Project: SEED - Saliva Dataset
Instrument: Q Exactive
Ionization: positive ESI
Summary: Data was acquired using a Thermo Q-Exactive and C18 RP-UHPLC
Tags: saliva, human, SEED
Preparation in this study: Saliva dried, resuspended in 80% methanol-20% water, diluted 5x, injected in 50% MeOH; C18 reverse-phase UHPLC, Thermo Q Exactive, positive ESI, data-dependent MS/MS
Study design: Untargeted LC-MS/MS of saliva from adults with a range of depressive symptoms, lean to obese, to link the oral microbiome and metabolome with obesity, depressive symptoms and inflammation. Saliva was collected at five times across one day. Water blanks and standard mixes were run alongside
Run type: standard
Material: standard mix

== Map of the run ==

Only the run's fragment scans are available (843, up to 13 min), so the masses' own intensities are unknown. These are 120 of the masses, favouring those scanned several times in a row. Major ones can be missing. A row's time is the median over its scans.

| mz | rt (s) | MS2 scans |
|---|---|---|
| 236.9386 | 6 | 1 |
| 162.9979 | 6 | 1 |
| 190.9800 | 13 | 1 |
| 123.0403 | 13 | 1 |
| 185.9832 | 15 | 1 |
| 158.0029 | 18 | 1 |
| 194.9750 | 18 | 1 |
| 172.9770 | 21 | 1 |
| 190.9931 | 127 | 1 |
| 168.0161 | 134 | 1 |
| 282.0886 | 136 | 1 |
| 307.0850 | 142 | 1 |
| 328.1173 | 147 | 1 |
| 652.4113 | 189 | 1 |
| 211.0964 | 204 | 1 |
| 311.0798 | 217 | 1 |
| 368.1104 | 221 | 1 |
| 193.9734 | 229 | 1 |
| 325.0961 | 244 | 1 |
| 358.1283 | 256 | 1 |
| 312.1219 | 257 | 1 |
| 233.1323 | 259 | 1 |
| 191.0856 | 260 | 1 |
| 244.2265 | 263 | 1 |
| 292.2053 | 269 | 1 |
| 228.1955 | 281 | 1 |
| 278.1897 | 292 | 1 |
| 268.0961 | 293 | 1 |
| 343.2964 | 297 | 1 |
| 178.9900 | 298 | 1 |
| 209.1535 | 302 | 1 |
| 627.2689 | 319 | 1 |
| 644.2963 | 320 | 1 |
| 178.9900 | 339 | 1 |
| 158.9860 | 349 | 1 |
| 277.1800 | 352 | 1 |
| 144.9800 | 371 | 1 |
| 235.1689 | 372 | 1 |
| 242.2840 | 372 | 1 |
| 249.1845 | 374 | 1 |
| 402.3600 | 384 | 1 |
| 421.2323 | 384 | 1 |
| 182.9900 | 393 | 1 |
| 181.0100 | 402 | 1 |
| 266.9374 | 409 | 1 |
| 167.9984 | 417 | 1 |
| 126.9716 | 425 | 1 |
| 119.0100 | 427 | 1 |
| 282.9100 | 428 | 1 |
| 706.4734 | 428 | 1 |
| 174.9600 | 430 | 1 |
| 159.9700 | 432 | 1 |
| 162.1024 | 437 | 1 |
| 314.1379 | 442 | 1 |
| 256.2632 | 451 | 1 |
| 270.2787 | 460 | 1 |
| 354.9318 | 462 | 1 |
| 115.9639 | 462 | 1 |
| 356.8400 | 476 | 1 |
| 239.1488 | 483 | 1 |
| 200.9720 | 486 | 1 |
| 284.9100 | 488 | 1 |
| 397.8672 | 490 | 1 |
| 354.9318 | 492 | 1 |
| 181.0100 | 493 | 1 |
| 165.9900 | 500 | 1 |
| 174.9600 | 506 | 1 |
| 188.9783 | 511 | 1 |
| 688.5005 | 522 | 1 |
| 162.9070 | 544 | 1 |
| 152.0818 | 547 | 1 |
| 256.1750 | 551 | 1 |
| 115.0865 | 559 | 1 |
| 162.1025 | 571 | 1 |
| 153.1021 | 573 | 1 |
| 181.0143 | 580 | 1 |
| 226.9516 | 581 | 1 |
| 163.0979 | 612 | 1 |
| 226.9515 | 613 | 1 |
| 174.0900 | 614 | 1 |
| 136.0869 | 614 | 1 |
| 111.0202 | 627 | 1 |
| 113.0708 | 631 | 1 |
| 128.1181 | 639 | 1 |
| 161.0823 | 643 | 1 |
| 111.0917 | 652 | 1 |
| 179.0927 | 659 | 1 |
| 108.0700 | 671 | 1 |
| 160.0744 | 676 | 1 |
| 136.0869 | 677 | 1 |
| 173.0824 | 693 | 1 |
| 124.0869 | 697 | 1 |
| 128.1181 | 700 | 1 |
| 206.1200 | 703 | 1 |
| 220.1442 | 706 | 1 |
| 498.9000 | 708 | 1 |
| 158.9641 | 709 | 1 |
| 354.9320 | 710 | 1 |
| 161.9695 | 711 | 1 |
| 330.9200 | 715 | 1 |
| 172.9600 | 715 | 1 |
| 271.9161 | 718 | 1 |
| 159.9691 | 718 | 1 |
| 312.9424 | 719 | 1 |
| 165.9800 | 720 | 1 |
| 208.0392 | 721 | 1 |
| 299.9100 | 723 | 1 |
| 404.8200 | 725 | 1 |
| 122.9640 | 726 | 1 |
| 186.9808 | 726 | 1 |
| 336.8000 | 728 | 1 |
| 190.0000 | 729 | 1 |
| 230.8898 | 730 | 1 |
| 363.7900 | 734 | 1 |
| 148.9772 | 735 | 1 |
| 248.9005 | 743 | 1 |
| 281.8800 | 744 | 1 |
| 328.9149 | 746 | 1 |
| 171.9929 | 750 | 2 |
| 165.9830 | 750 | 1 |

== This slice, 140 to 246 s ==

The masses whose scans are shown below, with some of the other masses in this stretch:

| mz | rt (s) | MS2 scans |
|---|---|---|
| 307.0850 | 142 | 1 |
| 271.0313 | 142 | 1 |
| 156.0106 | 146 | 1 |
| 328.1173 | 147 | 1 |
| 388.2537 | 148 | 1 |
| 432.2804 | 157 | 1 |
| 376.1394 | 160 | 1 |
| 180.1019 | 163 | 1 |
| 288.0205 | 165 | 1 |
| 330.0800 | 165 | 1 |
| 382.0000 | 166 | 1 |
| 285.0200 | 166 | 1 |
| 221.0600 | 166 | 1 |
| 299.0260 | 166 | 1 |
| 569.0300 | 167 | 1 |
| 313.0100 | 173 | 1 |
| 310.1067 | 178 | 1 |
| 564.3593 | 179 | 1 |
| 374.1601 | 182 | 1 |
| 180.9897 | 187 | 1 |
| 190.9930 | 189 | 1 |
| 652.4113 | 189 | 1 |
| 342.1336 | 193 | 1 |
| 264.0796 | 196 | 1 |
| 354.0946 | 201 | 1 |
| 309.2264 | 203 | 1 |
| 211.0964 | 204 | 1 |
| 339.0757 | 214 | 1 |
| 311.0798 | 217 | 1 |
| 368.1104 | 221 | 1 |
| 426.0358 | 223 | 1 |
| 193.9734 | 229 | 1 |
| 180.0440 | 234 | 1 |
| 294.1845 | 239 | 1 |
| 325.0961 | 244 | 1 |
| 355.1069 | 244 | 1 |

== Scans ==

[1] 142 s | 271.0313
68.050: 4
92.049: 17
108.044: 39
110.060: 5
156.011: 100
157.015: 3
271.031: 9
[M+H]+, C9H10N4O2S2, S(=O)(=O)(Nc1nnc(C)s1)c1ccc(N)cc1, sulfamethizole [level 2].
Annotated peaks:
  68.050 = C4H6N+
  92.049 = C6H6N+ (piece *c1ccc(N)cc1)
  108.044 = C6H6NO+
  110.060 = C6H8NO+
  156.011 = C6H6NO2S+ (piece *S(=O)(=O)c1ccc(N)cc1)
  271.031 = precursor

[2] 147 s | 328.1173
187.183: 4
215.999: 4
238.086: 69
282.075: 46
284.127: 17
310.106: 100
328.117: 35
Likely formula C18H17NO5 ([M+H]+, ion C18H18NO5+).
Annotated peaks:
  238.086 = C15H12NO2+ (C3H6O3 lost)
  282.075 = C16H12NO4+ (C2H6O lost)
  284.127 = C17H18NO3+ (CO2 lost)
  310.106 = C18H16NO4+ (H2O lost)
  328.117 = precursor

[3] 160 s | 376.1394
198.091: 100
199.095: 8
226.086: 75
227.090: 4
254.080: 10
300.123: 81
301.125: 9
Likely formula C19H21NO7 ([M+H]+, ion C19H22NO7+).
Annotated peaks:
  198.091 = C13H12NO+
  226.086 = C14H12NO2+
  254.080 = C15H12NO3+
  300.123 = C17H18NO4+ (C2H4O3 lost)

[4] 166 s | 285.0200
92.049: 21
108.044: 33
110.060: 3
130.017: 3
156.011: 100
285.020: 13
Putatively Sulfachloropyridazine (C10H9ClN4O2S, [M+H]+): Nc1ccc(S(=O)(=O)Nc2ccc(Cl)nn2)cc1 Ambiguous: Sulfaclozine (Nc1ccc(S(=O)(=O)Nc2cncc(Cl)n2)cc1) fits too.
Annotated peaks:
  92.049 = C6H6N+
  108.044 = C6H6NO+
  110.060 = C6H8NO+
  130.017 = C4H5ClN3+
  156.011 = C6H6NO2S+
  285.020 = precursor

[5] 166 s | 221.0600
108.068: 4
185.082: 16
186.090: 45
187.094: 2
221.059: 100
Likely formula C10H9ClN4 ([M+H]+, ion C10H10ClN4+).
Annotated peaks:
  185.082 = C10H9N4+ (HCl lost)
  186.090 = C10H10N4+•
  221.059 = precursor
Candidates for C10H9ClN4 [M+H]+, with the chance of each:
  4-N-(6-chloropyridazin-3-yl)benzene-1,4-diamine, Nc1ccc(Nc2ccc(Cl)nn2)cc1: 0.29
  4-N-(5-chloropyrimidin-2-yl)benzene-1,4-diamine, Nc1ccc(Nc2ncc(Cl)cn2)cc1: 0.04
  Nc1ccc(Nc2nccc(Cl)n2)cc1 (in silico): 0.03
  not listed: 0.64

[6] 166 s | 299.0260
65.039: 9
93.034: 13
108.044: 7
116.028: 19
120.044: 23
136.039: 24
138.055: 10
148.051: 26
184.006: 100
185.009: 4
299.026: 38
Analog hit: sulfamethizole | Cc1nnc(NS(=O)(=O)c2ccc(N)cc2)s1 | [M+H]+ | delta +27.9949 | +CO. Ion C10H11N4O3S2+, neutral C10H10N4O3S2. The link is tentative.
Annotated peaks:
  65.039 = C5H5+
  93.034 = C6H5O+
  108.044 = C6H6NO+
  116.028 = C3H6N3S+
  120.044 = C7H6NO+
  136.039 = C7H6NO2+
  138.055 = C7H8NO2+
  148.051 = C7H6N3O+
  184.006 = C7H6NO3S+
  299.026 = precursor

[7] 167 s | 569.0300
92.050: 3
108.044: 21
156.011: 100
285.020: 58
Comes out with scan 4, and together they fit one molecule, C10H9ClN4O2S, as [M+H]+ there and [2M+H]+ here. That would make the ion C20H19Cl2N8O4S2+.
Annotated peaks:
  108.044 = C6H6NO+

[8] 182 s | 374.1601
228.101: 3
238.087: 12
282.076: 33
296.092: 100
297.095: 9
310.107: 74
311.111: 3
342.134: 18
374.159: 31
Likely formula C20H23NO6 ([M+H]+, ion C20H24NO6+).
Annotated peaks:
  238.087 = C15H12NO2+
  296.092 = C17H14NO4+
  310.107 = C18H16NO4+
  342.134 = C19H20NO5+ (CH4O lost)
  374.159 = precursor

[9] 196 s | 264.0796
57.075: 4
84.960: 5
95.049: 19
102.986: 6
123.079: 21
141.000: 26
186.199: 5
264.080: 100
Likely formula C12H13N3O2S ([M+H]+, ion C12H14N3O2S+). Likely class: Benzene and substituted derivatives.
Annotated peaks:
  95.049 = C6H7O+
  102.986 = C3H3O2S+
  123.079 = C6H9N3+•
  141.000 = C6H5O2S+
  264.080 = precursor
Candidates for C12H13N3O2S [M+H]+, with the chance of each:
  N-(4,6-dimethylpyrimidin-2-yl)benzenesulfonamide, Cc1cc(C)nc(NS(=O)(=O)c2ccccc2)n1: 0.48
  not listed: 0.52

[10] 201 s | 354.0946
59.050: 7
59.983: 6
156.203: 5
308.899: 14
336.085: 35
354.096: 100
The ion is C17H17NNaO6+. This ion alone may not settle the call.
Annotated peaks:
  59.050 = C3H7O+
  336.085 = C17H15NNaO5+ (H2O lost)
  354.096 = precursor

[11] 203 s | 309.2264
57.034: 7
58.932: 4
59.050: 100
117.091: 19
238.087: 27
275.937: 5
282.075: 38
Likely formula C15H32O6 ([M+H]+, ion C15H33O6+).
Annotated peaks:
  57.034 = C3H5O+
  59.050 = C3H7O+
  117.091 = C6H13O2+
Candidates for C15H32O6 [M+H]+, with the chance of each:
  PPG (5), CC(O)COC(C)COC(C)COC(C)COC(C)CO: 0.28
  CC(O)COCC(C)OC(C)COCC(C)OC(C)CO: 0.08
  CC(O)COC(C)COCC(C)OCC(C)OCC(C)O: 0.04
  OCCCOCCCOCCCOCCCOCCCO: 0.03
  not listed: 0.57

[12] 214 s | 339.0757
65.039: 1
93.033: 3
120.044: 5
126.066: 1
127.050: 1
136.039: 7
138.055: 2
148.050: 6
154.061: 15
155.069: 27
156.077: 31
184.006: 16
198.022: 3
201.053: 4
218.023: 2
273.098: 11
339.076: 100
Likely formula C13H14N4O5S ([M+H]+, ion C13H15N4O5S+). Likely class: Benzene and substituted derivatives.
Annotated peaks:
  93.033 = C6H5O+
  120.044 = C7H6NO+
  126.066 = C5H8N3O+
  136.039 = C7H6NO2+
  138.055 = C7H8NO2+
  148.050 = C7H6N3O+
  154.061 = C6H8N3O2+
  155.069 = C6H9N3O2+•
  156.077 = C6H10N3O2+
  184.006 = C7H6NO3S+
  198.022 = C8H8NO3S+
  218.023 = C6H8N3O4S+
  273.098 = C13H13N4O3+ (H2O2S lost)
  339.076 = precursor
Candidates for C13H14N4O5S [M+H]+, with the chance of each:
  COc1cc(NS(=O)(=O)c2ccc(NC=O)cc2)nc(OC)n1: 0.49
  COc1cc(OC)nc(NS(=O)(=O)c2ccc(NC=O)cc2)n1 (in silico): 0.06
  not listed: 0.45

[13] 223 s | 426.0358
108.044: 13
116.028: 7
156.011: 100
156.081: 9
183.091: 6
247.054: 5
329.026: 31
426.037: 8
Likely formula C15H15N5O4S3 ([M+H]+, ion C15H16N5O4S3+). Likely class: Benzene and substituted derivatives.
Annotated peaks:
  108.044 = C6H6NO+
  116.028 = C3H6N3S+
  156.011 = C6H6NO2S+
  156.081 = C11H10N+
  247.054 = C12H11N2O2S+
  329.026 = C10H11N5O4S2+•
  426.037 = precursor
Candidates for C15H15N5O4S3 [M+H]+, with the chance of each:
  Cc1nnc(NS(=O)(=O)c2ccc(NS(=O)(=O)c3ccc(N)cc3)cc2)s1 (in silico): 0.22
  not listed: 0.78

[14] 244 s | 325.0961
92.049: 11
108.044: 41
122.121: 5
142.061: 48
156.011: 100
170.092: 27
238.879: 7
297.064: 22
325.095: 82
Likely formula C13H16N4O4S ([M+H]+, ion C13H17N4O4S+).
Annotated peaks:
  92.049 = C6H6N+
  108.044 = C6H6NO+
  142.061 = C5H8N3O2+
  156.011 = C6H6NO2S+
  170.092 = C7H12N3O2+
  297.064 = C11H13N4O4S+ (C2H4 lost)
  325.095 = precursor
Candidates for C13H16N4O4S [M+H]+, with the chance of each:
  CCOc1nc(NS(=O)(=O)c2ccc(N)cc2)cc(OC)n1 (in silico): 0.09
  CCOc1cc(NS(=O)(=O)c2ccc(N)cc2)nc(OC)n1 (in silico): 0.05
  CCOc1cc(OC)nc(NS(=O)(=O)c2ccc(N)cc2)n1 (in silico): 0.03
  not listed: 0.83

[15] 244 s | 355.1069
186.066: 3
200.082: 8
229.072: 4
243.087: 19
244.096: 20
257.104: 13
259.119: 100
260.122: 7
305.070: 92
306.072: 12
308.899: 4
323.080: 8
Likely formula C14H18N4O5S ([M+H]+, ion C14H19N4O5S+).
Annotated peaks:
  200.082 = C11H10N3O+
  243.087 = C12H11N4O2+
  244.096 = C12H12N4O2+•
  257.104 = C13H13N4O2+
  259.119 = C13H15N4O2+ (CH4O3S lost)
  305.070 = C13H13N4O3S+
  323.080 = C13H15N4O4S+ (CH4O lost)

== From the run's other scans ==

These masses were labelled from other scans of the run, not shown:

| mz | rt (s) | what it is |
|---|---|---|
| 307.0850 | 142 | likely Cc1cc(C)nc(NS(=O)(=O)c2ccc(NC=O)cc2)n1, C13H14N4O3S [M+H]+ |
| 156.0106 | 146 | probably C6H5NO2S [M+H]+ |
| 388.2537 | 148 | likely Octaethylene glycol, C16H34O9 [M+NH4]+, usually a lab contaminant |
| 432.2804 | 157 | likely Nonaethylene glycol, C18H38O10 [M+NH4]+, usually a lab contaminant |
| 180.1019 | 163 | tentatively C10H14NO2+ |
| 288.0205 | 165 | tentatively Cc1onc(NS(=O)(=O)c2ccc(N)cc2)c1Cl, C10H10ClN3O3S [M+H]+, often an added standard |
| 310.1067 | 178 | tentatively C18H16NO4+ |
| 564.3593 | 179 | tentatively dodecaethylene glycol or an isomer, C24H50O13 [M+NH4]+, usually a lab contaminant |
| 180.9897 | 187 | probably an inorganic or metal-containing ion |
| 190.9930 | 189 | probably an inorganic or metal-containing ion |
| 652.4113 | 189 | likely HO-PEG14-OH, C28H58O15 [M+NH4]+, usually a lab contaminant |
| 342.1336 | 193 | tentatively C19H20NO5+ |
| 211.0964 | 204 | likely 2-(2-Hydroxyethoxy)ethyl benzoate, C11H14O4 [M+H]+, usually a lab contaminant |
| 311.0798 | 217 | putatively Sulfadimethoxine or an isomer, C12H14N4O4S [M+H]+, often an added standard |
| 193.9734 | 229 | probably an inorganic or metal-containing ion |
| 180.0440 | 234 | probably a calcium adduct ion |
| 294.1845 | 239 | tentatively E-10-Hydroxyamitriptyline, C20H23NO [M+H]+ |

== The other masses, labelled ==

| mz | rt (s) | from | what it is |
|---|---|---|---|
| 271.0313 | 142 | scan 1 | putatively sulfamethizole, C9H10N4O2S2 [M+H]+, often an added standard |
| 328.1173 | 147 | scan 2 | probably C18H17NO5 [M+H]+ |
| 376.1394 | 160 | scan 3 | probably C19H21NO7 [M+H]+ |
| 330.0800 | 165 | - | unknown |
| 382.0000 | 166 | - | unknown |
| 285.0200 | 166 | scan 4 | putatively Sulfachloropyridazine or an isomer, C10H9ClN4O2S [M+H]+, often an added standard |
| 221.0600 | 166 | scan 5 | probably C10H9ClN4 [M+H]+ |
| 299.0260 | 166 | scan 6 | probably C10H10N4O3S2 [M+H]+ |
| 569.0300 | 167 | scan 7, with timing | probably [2M+H]+ of the molecule that gives 285.0200 (putatively Sulfachloropyridazine or an isomer), often an added standard |
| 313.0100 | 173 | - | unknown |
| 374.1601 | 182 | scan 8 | probably C20H23NO6 [M+H]+ |
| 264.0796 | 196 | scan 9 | probably C12H13N3O2S [M+H]+ |
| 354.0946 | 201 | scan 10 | probably C17H17NNaO6+ |
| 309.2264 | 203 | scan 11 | probably C15H32O6 [M+H]+ |
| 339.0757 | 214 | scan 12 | probably C13H14N4O5S [M+H]+ |
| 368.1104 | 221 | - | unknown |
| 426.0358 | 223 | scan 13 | probably C15H15N5O4S3 [M+H]+ |
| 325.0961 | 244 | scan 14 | probably C13H16N4O4S [M+H]+ |
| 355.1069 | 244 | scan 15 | probably C14H18N4O5S [M+H]+ |

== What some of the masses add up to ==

- At 166 s, 2 masses probably come from one molecule, putatively Sulfachloropyridazine or an isomer (C10H9ClN4O2S), often an added standard: 285.0200 [M+H]+ and 569.0300 [2M+H]+.